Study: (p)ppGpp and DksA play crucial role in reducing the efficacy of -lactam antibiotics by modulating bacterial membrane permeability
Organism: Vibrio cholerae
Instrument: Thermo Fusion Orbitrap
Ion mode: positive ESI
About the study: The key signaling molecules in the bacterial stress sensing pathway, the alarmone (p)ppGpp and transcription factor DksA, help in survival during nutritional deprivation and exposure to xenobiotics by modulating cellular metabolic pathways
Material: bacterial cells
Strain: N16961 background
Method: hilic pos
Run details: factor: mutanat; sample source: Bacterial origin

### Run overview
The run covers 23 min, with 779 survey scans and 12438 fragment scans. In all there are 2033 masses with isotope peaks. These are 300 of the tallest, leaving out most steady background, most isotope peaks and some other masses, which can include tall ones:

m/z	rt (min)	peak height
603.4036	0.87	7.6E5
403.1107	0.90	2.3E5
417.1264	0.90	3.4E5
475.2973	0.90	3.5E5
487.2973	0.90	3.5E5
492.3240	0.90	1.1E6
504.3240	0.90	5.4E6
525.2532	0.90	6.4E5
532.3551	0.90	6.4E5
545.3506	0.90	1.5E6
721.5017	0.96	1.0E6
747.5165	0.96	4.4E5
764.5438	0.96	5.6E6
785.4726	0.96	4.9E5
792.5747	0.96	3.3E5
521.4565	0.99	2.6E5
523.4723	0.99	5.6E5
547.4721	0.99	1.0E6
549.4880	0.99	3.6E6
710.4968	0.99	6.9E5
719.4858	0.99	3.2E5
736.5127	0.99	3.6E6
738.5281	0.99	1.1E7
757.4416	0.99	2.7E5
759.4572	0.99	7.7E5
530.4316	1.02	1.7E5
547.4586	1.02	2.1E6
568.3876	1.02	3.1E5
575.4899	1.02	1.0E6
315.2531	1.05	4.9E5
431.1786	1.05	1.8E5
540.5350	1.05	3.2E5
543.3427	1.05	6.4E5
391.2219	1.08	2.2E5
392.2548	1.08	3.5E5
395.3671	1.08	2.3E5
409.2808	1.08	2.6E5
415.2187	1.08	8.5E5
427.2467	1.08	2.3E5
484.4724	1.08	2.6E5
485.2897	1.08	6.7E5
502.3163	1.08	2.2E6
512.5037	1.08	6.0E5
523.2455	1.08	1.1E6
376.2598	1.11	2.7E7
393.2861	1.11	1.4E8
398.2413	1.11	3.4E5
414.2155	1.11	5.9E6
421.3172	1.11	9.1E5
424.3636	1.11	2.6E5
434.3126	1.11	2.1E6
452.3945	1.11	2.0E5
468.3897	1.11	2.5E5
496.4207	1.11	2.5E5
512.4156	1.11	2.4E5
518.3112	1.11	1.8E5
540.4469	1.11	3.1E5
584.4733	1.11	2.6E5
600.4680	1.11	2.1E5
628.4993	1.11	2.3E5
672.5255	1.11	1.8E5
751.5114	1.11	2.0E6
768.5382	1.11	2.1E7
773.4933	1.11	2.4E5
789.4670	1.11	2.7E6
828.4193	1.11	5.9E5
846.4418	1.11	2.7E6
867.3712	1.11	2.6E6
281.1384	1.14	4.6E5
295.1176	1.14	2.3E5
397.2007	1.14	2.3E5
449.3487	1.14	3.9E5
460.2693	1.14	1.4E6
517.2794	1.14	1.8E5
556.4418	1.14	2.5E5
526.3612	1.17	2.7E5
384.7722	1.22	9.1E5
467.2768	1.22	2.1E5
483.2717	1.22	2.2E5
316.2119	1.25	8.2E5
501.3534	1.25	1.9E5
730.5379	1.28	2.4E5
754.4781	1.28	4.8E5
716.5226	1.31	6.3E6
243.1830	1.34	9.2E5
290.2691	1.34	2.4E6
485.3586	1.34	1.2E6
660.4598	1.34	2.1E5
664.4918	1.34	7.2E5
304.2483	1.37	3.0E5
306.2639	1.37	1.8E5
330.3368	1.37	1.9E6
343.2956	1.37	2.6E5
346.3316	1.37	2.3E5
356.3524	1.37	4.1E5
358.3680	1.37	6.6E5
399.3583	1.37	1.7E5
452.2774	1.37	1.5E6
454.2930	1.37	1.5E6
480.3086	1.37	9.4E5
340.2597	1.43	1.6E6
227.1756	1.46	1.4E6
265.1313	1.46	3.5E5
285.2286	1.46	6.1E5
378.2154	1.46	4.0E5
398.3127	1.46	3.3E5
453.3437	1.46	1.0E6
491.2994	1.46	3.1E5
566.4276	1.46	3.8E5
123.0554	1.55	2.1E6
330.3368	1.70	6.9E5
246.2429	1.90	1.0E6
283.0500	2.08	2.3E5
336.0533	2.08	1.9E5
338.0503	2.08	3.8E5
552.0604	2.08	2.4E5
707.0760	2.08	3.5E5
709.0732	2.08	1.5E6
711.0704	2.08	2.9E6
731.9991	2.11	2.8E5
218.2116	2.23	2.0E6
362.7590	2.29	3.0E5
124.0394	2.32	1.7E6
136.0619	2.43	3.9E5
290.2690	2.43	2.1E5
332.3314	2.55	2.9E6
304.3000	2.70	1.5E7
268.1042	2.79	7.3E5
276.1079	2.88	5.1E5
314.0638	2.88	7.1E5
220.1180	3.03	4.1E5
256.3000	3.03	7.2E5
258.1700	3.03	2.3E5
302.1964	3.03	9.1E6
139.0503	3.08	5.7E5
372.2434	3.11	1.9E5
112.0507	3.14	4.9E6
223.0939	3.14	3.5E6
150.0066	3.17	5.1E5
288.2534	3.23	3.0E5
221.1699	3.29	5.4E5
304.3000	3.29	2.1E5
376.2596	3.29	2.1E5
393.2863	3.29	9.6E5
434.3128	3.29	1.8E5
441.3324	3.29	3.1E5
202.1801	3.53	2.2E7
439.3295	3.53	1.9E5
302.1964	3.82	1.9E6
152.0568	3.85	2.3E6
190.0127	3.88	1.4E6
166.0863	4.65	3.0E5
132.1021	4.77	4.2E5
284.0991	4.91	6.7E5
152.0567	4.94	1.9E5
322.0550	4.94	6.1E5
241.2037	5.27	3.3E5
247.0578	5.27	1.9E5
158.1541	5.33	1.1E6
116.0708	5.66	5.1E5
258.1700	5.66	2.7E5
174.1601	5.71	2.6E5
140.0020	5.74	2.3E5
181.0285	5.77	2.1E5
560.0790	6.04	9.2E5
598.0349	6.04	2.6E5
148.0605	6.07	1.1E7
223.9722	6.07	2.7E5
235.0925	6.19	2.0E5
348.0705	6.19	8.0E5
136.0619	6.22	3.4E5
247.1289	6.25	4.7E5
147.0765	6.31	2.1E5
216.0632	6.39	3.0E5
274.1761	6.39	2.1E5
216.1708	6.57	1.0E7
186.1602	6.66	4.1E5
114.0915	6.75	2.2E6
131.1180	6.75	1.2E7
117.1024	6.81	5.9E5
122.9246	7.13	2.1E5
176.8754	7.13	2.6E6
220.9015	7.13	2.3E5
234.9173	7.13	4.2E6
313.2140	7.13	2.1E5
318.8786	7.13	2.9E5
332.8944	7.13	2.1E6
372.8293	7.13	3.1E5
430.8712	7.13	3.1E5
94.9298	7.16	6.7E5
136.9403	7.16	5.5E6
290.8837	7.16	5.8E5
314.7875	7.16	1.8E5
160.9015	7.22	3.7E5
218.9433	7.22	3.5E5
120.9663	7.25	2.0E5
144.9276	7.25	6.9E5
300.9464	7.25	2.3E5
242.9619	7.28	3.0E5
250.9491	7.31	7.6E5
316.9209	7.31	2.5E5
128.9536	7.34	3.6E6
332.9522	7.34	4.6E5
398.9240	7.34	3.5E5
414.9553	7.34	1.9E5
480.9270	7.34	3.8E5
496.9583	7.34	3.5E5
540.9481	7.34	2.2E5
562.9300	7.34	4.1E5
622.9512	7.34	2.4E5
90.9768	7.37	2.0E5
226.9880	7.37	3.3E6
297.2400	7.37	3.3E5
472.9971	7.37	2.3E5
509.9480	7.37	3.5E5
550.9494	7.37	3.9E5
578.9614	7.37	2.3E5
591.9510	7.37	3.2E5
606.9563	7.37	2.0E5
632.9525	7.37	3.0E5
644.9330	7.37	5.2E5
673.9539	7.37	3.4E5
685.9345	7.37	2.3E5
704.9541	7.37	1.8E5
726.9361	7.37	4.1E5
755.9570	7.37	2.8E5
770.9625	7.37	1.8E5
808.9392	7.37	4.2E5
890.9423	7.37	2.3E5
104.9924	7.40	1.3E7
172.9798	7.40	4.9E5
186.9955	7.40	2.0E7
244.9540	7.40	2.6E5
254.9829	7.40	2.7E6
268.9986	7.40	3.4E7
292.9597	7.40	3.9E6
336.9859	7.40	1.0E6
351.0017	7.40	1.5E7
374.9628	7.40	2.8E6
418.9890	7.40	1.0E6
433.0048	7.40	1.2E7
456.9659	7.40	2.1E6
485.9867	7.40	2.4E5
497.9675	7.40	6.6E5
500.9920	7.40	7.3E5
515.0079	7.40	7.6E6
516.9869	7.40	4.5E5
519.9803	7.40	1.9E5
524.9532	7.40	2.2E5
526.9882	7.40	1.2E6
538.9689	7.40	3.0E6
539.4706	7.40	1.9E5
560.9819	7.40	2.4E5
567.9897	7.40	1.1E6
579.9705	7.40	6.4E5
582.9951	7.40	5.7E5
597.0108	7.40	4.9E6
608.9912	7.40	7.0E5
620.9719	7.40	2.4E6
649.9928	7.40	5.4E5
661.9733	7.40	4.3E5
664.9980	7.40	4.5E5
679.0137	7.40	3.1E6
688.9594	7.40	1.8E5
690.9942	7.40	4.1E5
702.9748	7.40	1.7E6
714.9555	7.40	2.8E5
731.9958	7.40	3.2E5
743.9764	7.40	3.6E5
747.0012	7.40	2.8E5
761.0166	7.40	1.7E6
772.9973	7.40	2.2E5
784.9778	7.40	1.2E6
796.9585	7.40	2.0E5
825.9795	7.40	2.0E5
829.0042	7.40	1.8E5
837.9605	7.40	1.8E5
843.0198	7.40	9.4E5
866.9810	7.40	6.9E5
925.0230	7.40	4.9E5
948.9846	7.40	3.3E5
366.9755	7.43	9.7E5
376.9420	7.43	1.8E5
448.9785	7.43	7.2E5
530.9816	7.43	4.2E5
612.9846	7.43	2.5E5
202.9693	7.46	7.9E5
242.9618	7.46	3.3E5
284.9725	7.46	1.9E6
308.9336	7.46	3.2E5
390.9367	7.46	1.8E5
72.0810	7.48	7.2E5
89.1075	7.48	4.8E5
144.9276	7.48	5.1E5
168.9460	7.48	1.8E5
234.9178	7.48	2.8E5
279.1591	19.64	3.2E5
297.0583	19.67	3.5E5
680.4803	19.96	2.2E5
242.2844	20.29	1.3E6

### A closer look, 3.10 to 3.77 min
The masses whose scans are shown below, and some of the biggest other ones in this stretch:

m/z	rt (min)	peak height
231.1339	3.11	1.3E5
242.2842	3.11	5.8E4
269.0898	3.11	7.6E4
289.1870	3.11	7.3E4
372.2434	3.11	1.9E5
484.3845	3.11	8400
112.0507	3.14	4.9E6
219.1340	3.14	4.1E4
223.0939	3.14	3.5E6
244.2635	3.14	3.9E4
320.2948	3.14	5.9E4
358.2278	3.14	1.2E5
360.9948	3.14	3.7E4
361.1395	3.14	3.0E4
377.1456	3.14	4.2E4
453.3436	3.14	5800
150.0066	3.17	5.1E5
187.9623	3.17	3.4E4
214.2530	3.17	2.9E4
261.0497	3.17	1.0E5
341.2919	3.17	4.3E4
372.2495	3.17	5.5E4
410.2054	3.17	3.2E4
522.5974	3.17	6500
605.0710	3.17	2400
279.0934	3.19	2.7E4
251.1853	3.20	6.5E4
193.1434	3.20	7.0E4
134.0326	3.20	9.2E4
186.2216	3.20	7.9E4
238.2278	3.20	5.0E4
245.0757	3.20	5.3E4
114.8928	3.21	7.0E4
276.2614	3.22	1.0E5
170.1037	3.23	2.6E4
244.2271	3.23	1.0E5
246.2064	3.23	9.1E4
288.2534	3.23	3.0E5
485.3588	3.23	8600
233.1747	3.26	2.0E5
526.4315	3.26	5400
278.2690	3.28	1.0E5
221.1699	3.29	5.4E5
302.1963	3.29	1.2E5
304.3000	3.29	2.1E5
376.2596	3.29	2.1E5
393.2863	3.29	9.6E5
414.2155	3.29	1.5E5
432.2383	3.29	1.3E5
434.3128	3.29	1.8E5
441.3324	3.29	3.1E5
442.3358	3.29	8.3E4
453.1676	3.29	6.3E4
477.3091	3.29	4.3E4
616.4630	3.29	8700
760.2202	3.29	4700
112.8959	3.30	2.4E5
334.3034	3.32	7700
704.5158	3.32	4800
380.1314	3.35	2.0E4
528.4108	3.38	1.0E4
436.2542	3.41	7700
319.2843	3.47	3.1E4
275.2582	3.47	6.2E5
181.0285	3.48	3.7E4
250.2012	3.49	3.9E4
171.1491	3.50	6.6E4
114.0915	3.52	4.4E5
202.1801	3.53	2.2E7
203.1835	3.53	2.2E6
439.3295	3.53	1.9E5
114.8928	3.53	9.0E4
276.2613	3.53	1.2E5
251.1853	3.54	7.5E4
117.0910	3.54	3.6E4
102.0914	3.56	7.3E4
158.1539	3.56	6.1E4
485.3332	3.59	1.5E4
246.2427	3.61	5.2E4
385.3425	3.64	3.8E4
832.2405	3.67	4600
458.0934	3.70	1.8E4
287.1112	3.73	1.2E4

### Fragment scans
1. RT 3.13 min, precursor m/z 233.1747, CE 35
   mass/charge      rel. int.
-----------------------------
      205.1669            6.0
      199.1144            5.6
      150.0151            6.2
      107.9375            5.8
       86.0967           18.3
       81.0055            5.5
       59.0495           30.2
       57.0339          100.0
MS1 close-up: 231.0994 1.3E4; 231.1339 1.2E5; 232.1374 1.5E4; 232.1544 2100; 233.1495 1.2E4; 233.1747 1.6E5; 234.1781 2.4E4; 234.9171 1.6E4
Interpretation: No annotation.

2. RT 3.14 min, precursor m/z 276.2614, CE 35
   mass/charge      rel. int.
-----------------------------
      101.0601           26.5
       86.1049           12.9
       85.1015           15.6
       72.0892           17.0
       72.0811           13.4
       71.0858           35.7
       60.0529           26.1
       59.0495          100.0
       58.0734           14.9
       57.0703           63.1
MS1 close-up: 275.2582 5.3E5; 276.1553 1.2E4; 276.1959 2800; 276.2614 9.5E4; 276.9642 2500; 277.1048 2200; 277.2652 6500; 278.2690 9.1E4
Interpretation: Likely formula C16H34O3 ([M+H]+, ion C16H35O3+). What was isolated is the M+1 isotope of that ion. Estimated probability 0.92.

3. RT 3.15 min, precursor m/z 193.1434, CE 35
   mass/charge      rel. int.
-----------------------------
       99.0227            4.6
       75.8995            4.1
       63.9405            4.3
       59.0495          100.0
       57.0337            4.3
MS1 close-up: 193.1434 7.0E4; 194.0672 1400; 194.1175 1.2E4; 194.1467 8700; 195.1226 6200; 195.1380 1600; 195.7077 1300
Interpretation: Likely formula C9H20O4 ([M+H]+, ion C9H21O4+). Estimated probability 0.72.
Peak assignments:
  57.0337 = C3H5O+
  59.0495 = C3H7O+

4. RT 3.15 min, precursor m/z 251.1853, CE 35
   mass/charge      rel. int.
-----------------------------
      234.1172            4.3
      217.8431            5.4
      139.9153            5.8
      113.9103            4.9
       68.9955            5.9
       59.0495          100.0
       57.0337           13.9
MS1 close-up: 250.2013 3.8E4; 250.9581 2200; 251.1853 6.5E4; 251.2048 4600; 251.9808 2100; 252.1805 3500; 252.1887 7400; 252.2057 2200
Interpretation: Tentatively Tetrapropylene glycol, CC(O)COC(C)COC(C)COC(C)CO or a related isomer (C12H26O5, [M+H]+). Estimated probability 0.51. Class: Organooxygen compounds.
Peak assignments:
  57.0337 = C3H5O+
  59.0495 = C3H7O+
Structure candidates for C12H26O5 [M+H]+, most likely first:
  Tetrapropylene glycol, CC(O)COC(C)COC(C)COC(C)CO, p=0.37
  CC(O)COCC(C)OC(C)COCC(C)O, p=0.07
  1-[2-[2-(2-hydroxypropoxy)propoxy]propoxy]propan-2-ol, CC(O)COCC(C)OCC(C)OCC(C)O, p=0.06
  3-[3-[3-(3-hydroxypropoxy)propoxy]propoxy]propan-1-ol, OCCCOCCCOCCCOCCCO, p=0.04
  something else, p=0.46

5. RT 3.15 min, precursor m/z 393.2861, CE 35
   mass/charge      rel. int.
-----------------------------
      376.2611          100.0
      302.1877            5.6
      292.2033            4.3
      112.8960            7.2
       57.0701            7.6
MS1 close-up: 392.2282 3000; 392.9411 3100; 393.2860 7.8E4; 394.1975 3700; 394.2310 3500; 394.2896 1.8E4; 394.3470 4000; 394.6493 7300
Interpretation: Tentatively CC(C)(C)C(=O)Nc1cc(NC(=O)C(C)(C)C)cc(NC(=O)C(C)(C)C)c1 or a related isomer (C21H33N3O3, [M+NH4]+). Estimated probability 0.51. Class: Benzene and substituted derivatives.
Peak assignments:
  57.0701 = C4H9+
  292.2033 = C16H26N3O2+
  376.2611 = C21H34N3O3+
Structure candidates for C21H33N3O3 [M+NH4]+, most likely first:
  CC(C)(C)C(=O)Nc1cc(NC(=O)C(C)(C)C)cc(NC(=O)C(C)(C)C)c1, p=0.36
  something else, p=0.64

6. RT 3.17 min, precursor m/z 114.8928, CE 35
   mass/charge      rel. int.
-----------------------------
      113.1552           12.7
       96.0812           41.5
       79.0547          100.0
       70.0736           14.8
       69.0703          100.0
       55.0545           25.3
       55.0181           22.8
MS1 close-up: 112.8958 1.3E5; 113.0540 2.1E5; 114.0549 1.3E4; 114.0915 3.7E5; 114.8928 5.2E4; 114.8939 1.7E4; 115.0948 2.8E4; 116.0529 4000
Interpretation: No confident match or formula. The spectrum may be mixed.

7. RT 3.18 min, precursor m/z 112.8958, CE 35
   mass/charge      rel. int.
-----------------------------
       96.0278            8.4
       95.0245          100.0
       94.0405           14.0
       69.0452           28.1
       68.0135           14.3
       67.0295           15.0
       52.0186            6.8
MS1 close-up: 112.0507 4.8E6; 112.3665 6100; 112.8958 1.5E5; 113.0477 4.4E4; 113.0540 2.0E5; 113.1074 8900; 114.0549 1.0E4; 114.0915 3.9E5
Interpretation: Unknown. The spectrum may be mixed.

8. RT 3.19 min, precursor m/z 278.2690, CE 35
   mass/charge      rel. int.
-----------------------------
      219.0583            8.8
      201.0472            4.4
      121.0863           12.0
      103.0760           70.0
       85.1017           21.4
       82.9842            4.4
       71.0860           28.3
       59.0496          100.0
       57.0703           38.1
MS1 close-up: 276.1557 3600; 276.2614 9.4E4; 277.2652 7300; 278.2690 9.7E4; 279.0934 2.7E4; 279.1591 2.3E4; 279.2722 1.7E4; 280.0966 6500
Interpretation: Tentatively 1-[2-(2-methoxyethoxy)ethoxy]decane, CCCCCCCCCCOCCOCCOC or a related isomer (C15H32O3, [M+NH4]+). Estimated probability 0.52. Class: Organooxygen compounds.
Peak assignments:
  57.0703 = C4H9+
  59.0496 = C3H7O+
  71.0860 = C5H11+
  85.1017 = C6H13+
  103.0760 = C5H11O2+
  121.0863 = C5H13O3+

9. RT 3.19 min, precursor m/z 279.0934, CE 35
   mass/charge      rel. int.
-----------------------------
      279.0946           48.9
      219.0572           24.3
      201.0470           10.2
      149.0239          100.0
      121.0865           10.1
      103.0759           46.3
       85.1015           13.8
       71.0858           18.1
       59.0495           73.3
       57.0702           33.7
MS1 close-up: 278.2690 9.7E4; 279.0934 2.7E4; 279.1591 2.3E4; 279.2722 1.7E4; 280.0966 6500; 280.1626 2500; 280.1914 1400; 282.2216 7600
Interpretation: Ion formula probably C18H16OP+. The spectrum may be mixed.

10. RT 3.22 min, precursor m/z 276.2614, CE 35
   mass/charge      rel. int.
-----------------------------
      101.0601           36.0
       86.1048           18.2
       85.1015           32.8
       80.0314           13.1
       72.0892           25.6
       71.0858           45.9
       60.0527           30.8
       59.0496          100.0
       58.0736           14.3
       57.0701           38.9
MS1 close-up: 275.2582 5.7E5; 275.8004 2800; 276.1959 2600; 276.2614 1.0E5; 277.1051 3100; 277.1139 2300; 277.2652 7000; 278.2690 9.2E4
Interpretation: Likely formula C16H34O3 ([M+H]+, ion C16H35O3+). What was isolated is the M+1 isotope of that ion. Estimated probability 0.91.

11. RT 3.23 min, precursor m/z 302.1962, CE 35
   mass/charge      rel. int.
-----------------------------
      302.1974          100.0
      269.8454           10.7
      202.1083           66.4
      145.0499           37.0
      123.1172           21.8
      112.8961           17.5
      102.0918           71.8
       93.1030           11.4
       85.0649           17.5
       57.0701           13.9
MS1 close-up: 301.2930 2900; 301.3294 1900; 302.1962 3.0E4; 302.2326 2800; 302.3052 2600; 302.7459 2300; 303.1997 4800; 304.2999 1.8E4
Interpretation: Likely formula C15H27NO5 ([M+H]+, ion C15H28NO5+). Estimated probability 0.83.
Peak assignments:
  57.0701 = C4H9+
  85.0649 = C5H9O+
  102.0918 = C5H12NO+
  123.1172 = C9H15+
  145.0499 = C6H9O4+
  202.1083 = C9H16NO4+
  302.1974 = C15H28NO5+ precursor
Structure candidates for C15H27NO5 [M+H]+, most likely first:
  CC1(C)CC(O)CC(C)(C)N1CCOC(=O)CCC(=O)O, p=0.28
  something else, p=0.72

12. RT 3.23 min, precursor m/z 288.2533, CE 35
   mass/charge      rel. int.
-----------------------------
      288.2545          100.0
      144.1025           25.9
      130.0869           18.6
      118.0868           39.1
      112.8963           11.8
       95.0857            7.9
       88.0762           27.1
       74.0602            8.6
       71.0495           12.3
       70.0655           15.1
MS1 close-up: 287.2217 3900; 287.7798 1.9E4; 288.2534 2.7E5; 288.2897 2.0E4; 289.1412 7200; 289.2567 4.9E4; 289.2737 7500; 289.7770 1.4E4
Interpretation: Likely formula C16H33NO3 ([M+H]+, ion C16H34NO3+). Estimated probability 0.89.
Peak assignments:
  70.0655 = C4H8N+
  71.0495 = C4H7O+
  74.0602 = C3H8NO+
  88.0762 = C4H10NO+
  95.0857 = C7H11+
  118.0868 = C5H12NO2+
  130.0869 = C6H12NO2+
  144.1025 = C7H14NO2+
  288.2545 = C16H34NO3+ precursor

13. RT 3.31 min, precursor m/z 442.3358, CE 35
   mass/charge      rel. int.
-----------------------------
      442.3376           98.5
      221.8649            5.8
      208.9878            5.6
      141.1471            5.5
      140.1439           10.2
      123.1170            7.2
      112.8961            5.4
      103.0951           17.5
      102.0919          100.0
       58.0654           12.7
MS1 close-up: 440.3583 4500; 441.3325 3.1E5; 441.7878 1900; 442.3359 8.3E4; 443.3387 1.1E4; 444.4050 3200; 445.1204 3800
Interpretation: Likely formula C24H44N2O5 ([M+H]+, ion C24H45N2O5+). What was isolated is the M+1 isotope of that ion. Estimated probability 0.84.

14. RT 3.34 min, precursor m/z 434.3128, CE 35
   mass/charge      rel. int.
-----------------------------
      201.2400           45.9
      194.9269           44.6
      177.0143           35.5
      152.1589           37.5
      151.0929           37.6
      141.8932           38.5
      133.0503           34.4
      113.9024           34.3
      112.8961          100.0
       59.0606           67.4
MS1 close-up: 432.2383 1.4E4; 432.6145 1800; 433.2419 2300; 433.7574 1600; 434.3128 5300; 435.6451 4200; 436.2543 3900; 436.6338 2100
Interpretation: Ion formula probably C23H40N5O3+. Another ion of the same compound would help confirm this. Much of the strong signal is not assigned to this ion.

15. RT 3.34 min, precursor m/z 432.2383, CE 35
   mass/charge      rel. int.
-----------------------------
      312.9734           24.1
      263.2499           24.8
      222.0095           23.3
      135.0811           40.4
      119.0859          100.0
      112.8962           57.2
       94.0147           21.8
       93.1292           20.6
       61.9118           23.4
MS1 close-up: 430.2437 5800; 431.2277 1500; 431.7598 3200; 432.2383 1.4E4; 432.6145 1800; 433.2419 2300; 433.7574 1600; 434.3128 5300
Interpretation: Ion formula probably C24H34NO6+. Another ion of the same compound would help confirm this. Much of the strong signal is not assigned to this ion.

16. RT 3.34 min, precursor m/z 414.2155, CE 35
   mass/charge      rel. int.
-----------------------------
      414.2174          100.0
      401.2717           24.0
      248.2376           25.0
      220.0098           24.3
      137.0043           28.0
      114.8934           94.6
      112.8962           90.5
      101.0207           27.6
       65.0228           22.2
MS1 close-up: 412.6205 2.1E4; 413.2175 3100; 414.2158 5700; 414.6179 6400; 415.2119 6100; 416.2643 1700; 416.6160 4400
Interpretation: Appears at about the same time as scan 5, and the two masses fit one molecule, C21H33N3O3, as [M+NH4]+ there and [M+K]+ here. That would make the ion C21H33KN3O3+.

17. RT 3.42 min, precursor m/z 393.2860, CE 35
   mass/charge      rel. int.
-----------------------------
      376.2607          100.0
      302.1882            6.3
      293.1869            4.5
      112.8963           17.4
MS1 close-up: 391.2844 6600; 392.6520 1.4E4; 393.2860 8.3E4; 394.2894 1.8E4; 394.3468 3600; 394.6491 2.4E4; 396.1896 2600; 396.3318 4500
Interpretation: Tentatively CC(C)(C)C(=O)Nc1cc(NC(=O)C(C)(C)C)cc(NC(=O)C(C)(C)C)c1 or a related isomer (C21H33N3O3, [M+NH4]+). Estimated probability 0.51. Class: Benzene and substituted derivatives.
Peak assignments:
  293.1869 = C16H25N2O3+
  376.2607 = C21H34N3O3+
Structure candidates for C21H33N3O3 [M+NH4]+, most likely first:
  CC(C)(C)C(=O)Nc1cc(NC(=O)C(C)(C)C)cc(NC(=O)C(C)(C)C)c1, p=0.36
  something else, p=0.64

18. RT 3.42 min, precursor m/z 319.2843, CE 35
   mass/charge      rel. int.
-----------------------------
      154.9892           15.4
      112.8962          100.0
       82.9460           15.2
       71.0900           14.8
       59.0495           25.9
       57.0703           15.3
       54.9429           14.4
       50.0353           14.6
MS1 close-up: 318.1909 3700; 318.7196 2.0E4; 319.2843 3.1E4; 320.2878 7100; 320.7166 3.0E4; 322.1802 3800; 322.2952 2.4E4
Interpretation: Ion formula probably C18H39O4+. Another ion of the same compound would help confirm this. Much of the strong signal is not assigned to this ion.

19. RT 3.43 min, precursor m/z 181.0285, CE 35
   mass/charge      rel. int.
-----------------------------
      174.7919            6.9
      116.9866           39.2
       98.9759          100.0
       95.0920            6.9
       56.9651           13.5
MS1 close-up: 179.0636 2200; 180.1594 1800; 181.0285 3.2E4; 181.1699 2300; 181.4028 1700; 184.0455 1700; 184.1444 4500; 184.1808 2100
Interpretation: Reads as inorganic or metal-containing ion. Estimated probability 0.80.

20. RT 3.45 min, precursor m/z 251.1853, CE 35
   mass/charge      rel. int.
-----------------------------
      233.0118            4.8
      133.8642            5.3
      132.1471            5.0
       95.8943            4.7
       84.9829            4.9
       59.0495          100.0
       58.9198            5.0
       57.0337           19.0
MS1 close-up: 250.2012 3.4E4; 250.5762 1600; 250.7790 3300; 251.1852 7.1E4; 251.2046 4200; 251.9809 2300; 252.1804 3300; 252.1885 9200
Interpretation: Tentatively Tetrapropylene glycol, CC(O)COC(C)COC(C)COC(C)CO (C12H26O5, [M+H]+). Estimated probability 0.65. Class: Organooxygen compounds.
Peak assignments:
  57.0337 = C3H5O+
  59.0495 = C3H7O+
Structure candidates for C12H26O5 [M+H]+, most likely first:
  Tetrapropylene glycol, CC(O)COC(C)COC(C)COC(C)CO, p=0.65
  CC(O)COC(C)COCC(C)OCC(C)O, p=0.05
  something else, p=0.30

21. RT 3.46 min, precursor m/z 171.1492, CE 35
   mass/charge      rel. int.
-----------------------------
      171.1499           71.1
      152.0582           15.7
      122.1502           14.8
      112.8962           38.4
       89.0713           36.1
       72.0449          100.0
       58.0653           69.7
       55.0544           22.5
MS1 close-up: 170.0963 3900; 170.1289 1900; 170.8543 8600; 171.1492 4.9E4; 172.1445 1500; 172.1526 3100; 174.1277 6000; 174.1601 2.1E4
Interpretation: Likely formula C9H18N2O ([M+H]+, ion C9H19N2O+). Estimated probability 0.89.
Peak assignments:
  55.0544 = C4H7+
  58.0653 = C3H8N+
  72.0449 = C3H6NO+
  89.0713 = C3H9N2O+
  171.1499 = C9H19N2O+ precursor

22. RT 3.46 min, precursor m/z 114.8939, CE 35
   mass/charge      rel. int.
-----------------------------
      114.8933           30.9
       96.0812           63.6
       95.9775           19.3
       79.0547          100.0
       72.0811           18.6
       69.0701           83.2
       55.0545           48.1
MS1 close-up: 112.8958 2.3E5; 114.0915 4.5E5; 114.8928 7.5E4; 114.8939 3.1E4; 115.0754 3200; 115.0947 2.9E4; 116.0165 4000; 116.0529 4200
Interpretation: Unknown.

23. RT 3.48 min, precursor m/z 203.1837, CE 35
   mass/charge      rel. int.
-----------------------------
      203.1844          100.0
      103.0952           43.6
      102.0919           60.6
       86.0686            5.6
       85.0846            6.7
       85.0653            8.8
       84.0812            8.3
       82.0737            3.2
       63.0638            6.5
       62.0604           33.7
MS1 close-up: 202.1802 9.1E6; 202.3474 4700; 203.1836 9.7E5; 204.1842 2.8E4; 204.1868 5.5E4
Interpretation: Composition C11H24NO2+; not identified further. Estimated probability 0.98. Class: Piperidines. What was isolated is the M+1 isotope of that ion.

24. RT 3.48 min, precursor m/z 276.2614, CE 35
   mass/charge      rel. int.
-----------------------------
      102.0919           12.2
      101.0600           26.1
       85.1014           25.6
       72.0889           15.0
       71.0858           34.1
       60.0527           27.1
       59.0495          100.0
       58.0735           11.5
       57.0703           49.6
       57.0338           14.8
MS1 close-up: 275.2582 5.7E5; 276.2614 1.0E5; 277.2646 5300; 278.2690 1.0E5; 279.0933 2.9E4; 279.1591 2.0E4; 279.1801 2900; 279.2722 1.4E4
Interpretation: Likely formula C16H34O3 ([M+H]+, ion C16H35O3+). What was isolated is the M+1 isotope of that ion. Estimated probability 0.91.

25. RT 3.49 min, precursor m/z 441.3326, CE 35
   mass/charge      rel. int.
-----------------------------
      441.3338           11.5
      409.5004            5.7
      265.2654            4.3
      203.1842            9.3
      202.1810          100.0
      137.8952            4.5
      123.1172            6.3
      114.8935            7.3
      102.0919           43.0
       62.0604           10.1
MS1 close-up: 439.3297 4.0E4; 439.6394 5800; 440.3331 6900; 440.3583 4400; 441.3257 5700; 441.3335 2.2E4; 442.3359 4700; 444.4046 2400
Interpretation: Composition C24H45N2O5+; not identified further. This scan alone may not settle the call. Estimated probability 0.95.
Peak assignments:
  62.0604 = C2H8NO+
  102.0919 = C5H12NO+
  123.1172 = C9H15+
  202.1810 = C11H24NO2+
  265.2654 = C17H33N2+
  441.3338 = C24H45N2O5+ precursor

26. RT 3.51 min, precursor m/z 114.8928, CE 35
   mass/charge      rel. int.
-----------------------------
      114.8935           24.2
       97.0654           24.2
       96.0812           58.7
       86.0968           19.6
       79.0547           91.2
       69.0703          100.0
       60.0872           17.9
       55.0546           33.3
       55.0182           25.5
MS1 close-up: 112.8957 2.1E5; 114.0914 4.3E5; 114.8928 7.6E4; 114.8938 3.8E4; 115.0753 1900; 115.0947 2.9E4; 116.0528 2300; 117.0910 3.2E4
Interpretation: Unassigned.

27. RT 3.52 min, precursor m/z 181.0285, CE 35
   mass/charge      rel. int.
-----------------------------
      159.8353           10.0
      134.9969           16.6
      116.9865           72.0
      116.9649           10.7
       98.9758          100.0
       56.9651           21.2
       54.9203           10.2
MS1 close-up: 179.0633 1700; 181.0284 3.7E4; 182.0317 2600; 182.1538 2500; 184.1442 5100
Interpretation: Reads as inorganic or metal-containing ion. Estimated probability 0.80.

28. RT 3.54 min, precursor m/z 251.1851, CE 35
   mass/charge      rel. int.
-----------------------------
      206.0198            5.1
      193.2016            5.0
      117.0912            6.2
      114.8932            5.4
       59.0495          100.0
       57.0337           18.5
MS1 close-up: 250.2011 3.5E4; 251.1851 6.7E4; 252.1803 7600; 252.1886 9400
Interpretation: Tentatively Tetrapropylene glycol, CC(O)COC(C)COC(C)COC(C)CO or a related isomer (C12H26O5, [M+H]+). Estimated probability 0.51. Class: Organooxygen compounds.
Peak assignments:
  57.0337 = C3H5O+
  59.0495 = C3H7O+
  117.0912 = C6H13O2+
Structure candidates for C12H26O5 [M+H]+, most likely first:
  Tetrapropylene glycol, CC(O)COC(C)COC(C)COC(C)CO, p=0.38
  CC(O)COCC(C)OC(C)COCC(C)O, p=0.07
  1-[2-[2-(2-hydroxypropoxy)propoxy]propoxy]propan-2-ol, CC(O)COCC(C)OCC(C)OCC(C)O, p=0.06
  3-[3-[3-(3-hydroxypropoxy)propoxy]propoxy]propan-1-ol, OCCCOCCCOCCCOCCCO, p=0.04
  something else, p=0.45

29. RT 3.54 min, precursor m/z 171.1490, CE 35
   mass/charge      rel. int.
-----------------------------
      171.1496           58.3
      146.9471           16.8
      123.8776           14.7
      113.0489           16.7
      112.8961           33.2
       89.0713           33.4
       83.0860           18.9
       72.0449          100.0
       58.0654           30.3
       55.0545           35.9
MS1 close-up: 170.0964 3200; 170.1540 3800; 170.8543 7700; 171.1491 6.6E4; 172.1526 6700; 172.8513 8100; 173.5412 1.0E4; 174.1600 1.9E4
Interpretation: Tentatively 3-Cyclohexyl-1,1-dimethylurea, CN(C)C(=O)NC1CCCCC1 (C9H18N2O, [M+H]+). Estimated probability 0.58.
Peak assignments:
  55.0545 = C4H7+
  58.0654 = C3H8N+
  72.0449 = C3H6NO+
  83.0860 = C6H11+
  89.0713 = C3H9N2O+
  171.1496 = C9H19N2O+ precursor
Structure candidates for C9H18N2O [M+H]+, most likely first:
  3-Cyclohexyl-1,1-dimethylurea, CN(C)C(=O)NC1CCCCC1, p=0.58
  N,N,4,4,6-pentamethyl-5,6-dihydro-1,3-oxazin-2-amine, CC1CC(C)(C)N=C(N(C)C)O1, p=0.05
  something else, p=0.37

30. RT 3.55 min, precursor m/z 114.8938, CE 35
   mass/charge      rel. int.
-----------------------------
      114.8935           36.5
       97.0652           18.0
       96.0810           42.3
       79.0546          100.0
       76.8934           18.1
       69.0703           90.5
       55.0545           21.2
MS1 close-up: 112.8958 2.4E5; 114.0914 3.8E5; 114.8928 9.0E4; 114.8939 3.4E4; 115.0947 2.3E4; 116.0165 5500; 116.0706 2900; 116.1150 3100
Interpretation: Not annotated.

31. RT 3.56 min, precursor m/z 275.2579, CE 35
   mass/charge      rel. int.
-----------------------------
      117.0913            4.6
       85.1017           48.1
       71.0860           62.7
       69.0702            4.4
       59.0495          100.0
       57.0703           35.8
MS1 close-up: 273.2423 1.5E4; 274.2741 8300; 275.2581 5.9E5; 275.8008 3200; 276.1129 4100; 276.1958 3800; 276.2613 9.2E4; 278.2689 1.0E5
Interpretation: Likely formula C16H34O3 ([M+H]+, ion C16H35O3+). Estimated probability 0.99.
Peak assignments:
  57.0703 = C4H9+
  59.0495 = C3H7O+
  69.0702 = C5H9+
  71.0860 = C5H11+
  85.1017 = C6H13+
  117.0913 = C6H13O2+
Structure candidates for C16H34O3 [M+H]+, most likely first:
  1-(1-decoxypropan-2-yloxy)propan-2-ol, CCCCCCCCCCOCC(C)OCC(C)O, p=0.11
  CC(C)CCCC(C)CCOCC(C)OCC(C)O (in silico), p=0.08
  something else, p=0.81

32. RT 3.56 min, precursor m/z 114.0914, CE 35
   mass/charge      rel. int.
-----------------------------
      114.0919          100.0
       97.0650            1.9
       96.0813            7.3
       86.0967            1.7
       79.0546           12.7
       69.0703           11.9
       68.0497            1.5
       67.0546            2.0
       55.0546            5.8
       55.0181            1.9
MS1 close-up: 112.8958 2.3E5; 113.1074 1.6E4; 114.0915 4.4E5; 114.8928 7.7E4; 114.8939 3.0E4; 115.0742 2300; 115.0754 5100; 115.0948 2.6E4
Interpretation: Composition C6H12NO+; not identified further. Estimated probability 1.00.
Peak assignments:
  55.0181 = C3H3O+
  55.0546 = C4H7+
  67.0546 = C5H7+
  68.0497 = C4H6N+
  69.0703 = C5H9+
  79.0546 = C6H7+
  86.0967 = C5H12N+
  96.0813 = C6H10N+
  97.0650 = C6H9O+
  114.0919 = C6H12NO+ precursor

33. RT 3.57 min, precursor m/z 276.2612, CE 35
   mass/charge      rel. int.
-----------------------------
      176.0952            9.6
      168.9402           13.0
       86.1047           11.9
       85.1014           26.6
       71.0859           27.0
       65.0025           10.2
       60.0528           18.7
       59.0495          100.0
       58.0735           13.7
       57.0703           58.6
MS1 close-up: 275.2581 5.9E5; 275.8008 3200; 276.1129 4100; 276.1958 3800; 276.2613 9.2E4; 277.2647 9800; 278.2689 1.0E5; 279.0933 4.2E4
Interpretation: Likely formula C16H34O3 ([M+H]+, ion C16H35O3+). What was isolated is the M+1 isotope of that ion. Estimated probability 0.89.

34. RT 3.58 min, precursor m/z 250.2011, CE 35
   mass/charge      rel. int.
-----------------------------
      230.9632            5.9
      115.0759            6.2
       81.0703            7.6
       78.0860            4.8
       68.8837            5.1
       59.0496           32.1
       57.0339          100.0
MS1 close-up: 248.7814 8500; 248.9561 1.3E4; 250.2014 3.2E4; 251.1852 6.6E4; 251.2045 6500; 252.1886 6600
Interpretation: Ion formula probably C12H28NO4+. Estimated probability 0.67.
Peak assignments:
  57.0339 = C3H5O+
  59.0496 = C3H7O+
  81.0703 = C6H9+
  115.0759 = C6H11O2+
Structure candidates for C12H24O4 [M+NH4]+, most likely first:
  C=CCOCC(C)OCC(C)OCC(C)O, p=0.31
  2-[2-(2-prop-2-enoxypropoxy)propoxy]propan-1-ol, C=CCOC(C)COC(C)COC(C)CO, p=0.05
  something else, p=0.64

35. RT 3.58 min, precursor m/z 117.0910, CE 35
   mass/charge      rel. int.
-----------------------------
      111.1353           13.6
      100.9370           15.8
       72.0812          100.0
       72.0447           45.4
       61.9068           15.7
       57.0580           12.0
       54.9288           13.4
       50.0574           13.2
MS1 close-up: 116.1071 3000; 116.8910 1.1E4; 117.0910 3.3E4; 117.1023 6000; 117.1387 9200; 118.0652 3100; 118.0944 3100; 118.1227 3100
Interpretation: Ion formula probably C6H13O2+. Possibly formed in the source. Much of the strong signal is not assigned to this ion.

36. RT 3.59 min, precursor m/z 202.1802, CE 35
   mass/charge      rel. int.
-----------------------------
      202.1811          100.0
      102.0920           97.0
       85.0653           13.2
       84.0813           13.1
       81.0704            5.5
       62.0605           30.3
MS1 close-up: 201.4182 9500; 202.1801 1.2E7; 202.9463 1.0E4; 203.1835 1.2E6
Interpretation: Level 2: 4-Hydroxy-1-(2-hydroxyethyl)-2,2,6,6-tetramethylpiperidine | C11H23NO2 | [M+H]+ | CC1(C)CC(O)CC(C)(C)N1CCO.
Peak assignments:
  62.0605 = C2H8NO+
  81.0704 = C6H9+
  84.0813 = C5H10N+ tetrahydropyridinium (piperidine type)
  85.0653 = C5H9O+
  102.0920 = C5H12NO+
  202.1811 = C11H24NO2+ precursor

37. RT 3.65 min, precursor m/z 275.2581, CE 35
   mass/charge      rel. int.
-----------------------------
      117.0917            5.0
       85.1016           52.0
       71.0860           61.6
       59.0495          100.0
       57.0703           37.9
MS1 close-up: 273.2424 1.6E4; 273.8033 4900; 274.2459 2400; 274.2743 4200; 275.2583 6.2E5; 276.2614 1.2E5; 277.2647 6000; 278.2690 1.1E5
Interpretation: Likely formula C16H34O3 ([M+H]+, ion C16H35O3+). Estimated probability 0.99.
Peak assignments:
  57.0703 = C4H9+
  59.0495 = C3H7O+
  71.0860 = C5H11+
  85.1016 = C6H13+
  117.0917 = C6H13O2+
Structure candidates for C16H34O3 [M+H]+, most likely first:
  1-(1-decoxypropan-2-yloxy)propan-2-ol, CCCCCCCCCCOCC(C)OCC(C)O, p=0.11
  CC(C)CCCC(C)CCOCC(C)OCC(C)O (in silico), p=0.08
  something else, p=0.81

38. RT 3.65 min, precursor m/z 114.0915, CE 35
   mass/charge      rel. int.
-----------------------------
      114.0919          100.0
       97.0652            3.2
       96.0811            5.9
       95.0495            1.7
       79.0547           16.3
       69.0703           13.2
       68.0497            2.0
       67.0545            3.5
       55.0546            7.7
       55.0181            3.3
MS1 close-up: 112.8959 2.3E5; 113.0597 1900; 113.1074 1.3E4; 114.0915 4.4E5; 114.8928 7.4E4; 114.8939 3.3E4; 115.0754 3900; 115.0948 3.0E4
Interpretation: Composition C6H12NO+; not identified further. Estimated probability 1.00.
Peak assignments:
  55.0181 = C3H3O+
  55.0546 = C4H7+
  67.0545 = C5H7+
  68.0497 = C4H6N+
  69.0703 = C5H9+
  79.0547 = C6H7+
  96.0811 = C6H10N+
  97.0652 = C6H9O+
  114.0919 = C6H12NO+ precursor

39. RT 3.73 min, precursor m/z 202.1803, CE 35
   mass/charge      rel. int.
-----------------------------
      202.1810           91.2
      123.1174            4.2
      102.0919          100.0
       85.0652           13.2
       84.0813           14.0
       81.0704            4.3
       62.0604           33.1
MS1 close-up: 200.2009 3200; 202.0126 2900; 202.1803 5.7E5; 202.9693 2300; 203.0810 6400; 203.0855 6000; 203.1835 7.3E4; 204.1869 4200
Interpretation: Neutral formula C11H23NO2 ([M+H]+); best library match 4-Hydroxy-1-(2-hydroxyethyl)-2,2,6,6-tetramethylpiperidine, SMILES CC1(C)CC(O)CC(C)(C)N1CCO.
Peak assignments:
  62.0604 = C2H8NO+
  81.0704 = C6H9+
  84.0813 = C5H10N+ tetrahydropyridinium (piperidine type)
  85.0652 = C5H9O+
  102.0919 = C5H12NO+
  123.1174 = C9H15+
  202.1810 = C11H24NO2+ precursor

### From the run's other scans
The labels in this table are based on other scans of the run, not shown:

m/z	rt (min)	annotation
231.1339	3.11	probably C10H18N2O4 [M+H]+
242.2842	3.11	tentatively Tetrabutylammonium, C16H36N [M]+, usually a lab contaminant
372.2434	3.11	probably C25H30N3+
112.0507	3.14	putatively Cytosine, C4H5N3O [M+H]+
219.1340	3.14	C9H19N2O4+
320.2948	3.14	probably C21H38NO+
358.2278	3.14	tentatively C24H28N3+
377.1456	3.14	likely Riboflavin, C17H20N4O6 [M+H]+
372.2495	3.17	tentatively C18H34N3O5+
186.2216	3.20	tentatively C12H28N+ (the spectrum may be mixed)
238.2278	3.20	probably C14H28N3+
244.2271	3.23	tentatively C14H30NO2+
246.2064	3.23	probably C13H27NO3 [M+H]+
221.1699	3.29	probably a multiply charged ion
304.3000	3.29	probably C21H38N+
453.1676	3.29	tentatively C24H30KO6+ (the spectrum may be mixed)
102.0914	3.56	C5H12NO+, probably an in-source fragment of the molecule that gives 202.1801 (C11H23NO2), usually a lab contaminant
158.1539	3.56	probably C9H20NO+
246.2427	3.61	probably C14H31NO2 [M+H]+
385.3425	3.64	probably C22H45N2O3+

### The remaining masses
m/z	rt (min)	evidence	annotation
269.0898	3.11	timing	probably [M+K]+ of the molecule that gives 231.1339 (C10H18N2O4)
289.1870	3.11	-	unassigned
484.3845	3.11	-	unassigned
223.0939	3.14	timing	probably [2M+H]+ of the molecule that gives 112.0507 (putatively Cytosine)
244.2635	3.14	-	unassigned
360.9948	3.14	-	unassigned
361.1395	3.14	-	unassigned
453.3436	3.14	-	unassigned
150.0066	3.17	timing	probably [M+K]+ of the molecule that gives 112.0507 (putatively Cytosine)
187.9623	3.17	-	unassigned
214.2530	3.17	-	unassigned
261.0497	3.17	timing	probably [2M+K]+ of the molecule that gives 112.0507 (putatively Cytosine)
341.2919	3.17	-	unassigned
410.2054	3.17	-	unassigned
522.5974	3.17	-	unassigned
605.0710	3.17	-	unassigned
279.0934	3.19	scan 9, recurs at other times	tentatively C18H16OP+ (the spectrum may be mixed) (perhaps background, or a peak's tail)
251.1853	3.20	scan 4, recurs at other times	tentatively Tetrapropylene glycol or an isomer, C12H26O5 [M+H]+, usually a lab contaminant (perhaps background, or a peak's tail)
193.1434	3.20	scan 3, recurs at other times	probably C9H20O4 [M+H]+ (perhaps background, or a peak's tail)
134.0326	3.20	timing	probably [M+Na]+ of the molecule that gives 112.0507 (putatively Cytosine)
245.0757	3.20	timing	probably [2M+Na]+ of the molecule that gives 112.0507 (putatively Cytosine)
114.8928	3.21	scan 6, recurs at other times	unassigned (perhaps background, or a peak's tail)
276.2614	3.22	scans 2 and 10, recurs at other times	perhaps an isotope peak of C16H35O3+ (perhaps background, or a peak's tail)
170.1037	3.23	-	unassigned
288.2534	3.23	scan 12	probably C16H33NO3 [M+H]+
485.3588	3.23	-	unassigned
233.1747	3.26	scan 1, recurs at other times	unassigned (perhaps background, or a peak's tail)
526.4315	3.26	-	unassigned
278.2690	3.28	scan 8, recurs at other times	tentatively 1-[2-(2-methoxyethoxy)ethoxy]decane or an isomer, C15H32O3 [M+NH4]+, usually a lab contaminant (perhaps background, or a peak's tail)
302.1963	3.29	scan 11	probably C15H27NO5 [M+H]+
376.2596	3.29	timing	probably [M+H]+ of the molecule that gives 393.2863 (C21H33N3O3), usually a lab contaminant
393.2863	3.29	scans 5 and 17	tentatively CC(C)(C)C(=O)Nc1cc(NC(=O)C(C)(C)C)cc(NC(=O)C(C)(C)C)c1 or an isomer, C21H33N3O3 [M+NH4]+, usually a lab contaminant
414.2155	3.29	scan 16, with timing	probably [M+K]+ of the molecule that gives 393.2863 (C21H33N3O3), usually a lab contaminant
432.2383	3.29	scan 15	tentatively C24H34NO6+ (the spectrum may be mixed)
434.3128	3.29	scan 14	tentatively C23H40N5O3+ (the spectrum may be mixed)
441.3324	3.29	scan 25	probably C24H45N2O5+
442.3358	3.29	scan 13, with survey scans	probably an isotope peak of 441.3324
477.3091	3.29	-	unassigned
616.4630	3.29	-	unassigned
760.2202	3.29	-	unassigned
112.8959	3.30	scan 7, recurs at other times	unassigned (perhaps background, or a peak's tail)
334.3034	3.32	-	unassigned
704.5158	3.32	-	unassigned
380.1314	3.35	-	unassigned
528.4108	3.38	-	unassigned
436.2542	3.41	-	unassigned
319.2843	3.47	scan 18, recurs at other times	tentatively C18H39O4+ (the spectrum may be mixed) (perhaps background, or a peak's tail)
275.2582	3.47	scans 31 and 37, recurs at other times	probably C16H34O3 [M+H]+ (perhaps background, or a peak's tail)
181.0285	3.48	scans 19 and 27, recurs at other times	probably an inorganic or metal-containing ion (perhaps background, or a peak's tail)
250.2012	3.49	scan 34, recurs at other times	tentatively C12H28NO4+ (perhaps background, or a peak's tail)
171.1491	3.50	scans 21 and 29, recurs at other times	tentatively 3-Cyclohexyl-1,1-dimethylurea, C9H18N2O [M+H]+ (perhaps background, or a peak's tail)
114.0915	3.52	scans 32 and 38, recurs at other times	C6H12NO+ (perhaps background, or a peak's tail)
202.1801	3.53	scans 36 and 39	putatively 4-Hydroxy-1-(2-hydroxyethyl)-2,2,6,6-tetramethylpiperidine, C11H23NO2 [M+H]+, usually a lab contaminant
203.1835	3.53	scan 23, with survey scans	probably an isotope peak of 202.1801
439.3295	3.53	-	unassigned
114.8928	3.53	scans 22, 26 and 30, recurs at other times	unassigned (perhaps background, or a peak's tail)
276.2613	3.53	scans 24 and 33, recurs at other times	perhaps an isotope peak of C16H35O3+ (perhaps background, or a peak's tail)
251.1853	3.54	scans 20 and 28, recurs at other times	tentatively Tetrapropylene glycol, C12H26O5 [M+H]+, usually a lab contaminant (perhaps background, or a peak's tail)
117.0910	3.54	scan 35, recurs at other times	tentatively C6H13O2+ (the spectrum may be mixed) (perhaps background, or a peak's tail)
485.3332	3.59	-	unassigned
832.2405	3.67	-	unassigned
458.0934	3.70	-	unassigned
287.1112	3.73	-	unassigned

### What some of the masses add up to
- At 3.11 min, 2 masses probably come from one molecule, C10H18N2O4: 231.1339 [M+H]+ and 269.0898 [M+K]+.
- At 3.14 min, 6 masses probably come from one molecule, putatively Cytosine (C4H5N3O): 112.0507 [M+H]+, 134.0326 [M+Na]+, 150.0066 [M+K]+, 223.0939 [2M+H]+, 245.0757 [2M+Na]+ and 261.0497 [2M+K]+.
- At 3.29 min, 3 masses probably come from one molecule, tentatively CC(C)(C)C(=O)Nc1cc(NC(=O)C(C)(C)C)cc(NC(=O)C(C)(C)C)c1 or an isomer (C21H33N3O3), usually a lab contaminant: 393.2863 [M+NH4]+, 376.2596 [M+H]+ and 414.2155 [M+K]+.
- At 3.53 min, 2 masses probably come from one molecule, putatively 4-Hydroxy-1-(2-hydroxyethyl)-2,2,6,6-tetramethylpiperidine (C11H23NO2), usually a lab contaminant: 202.1801 [M+H]+ and 102.0914 fragment.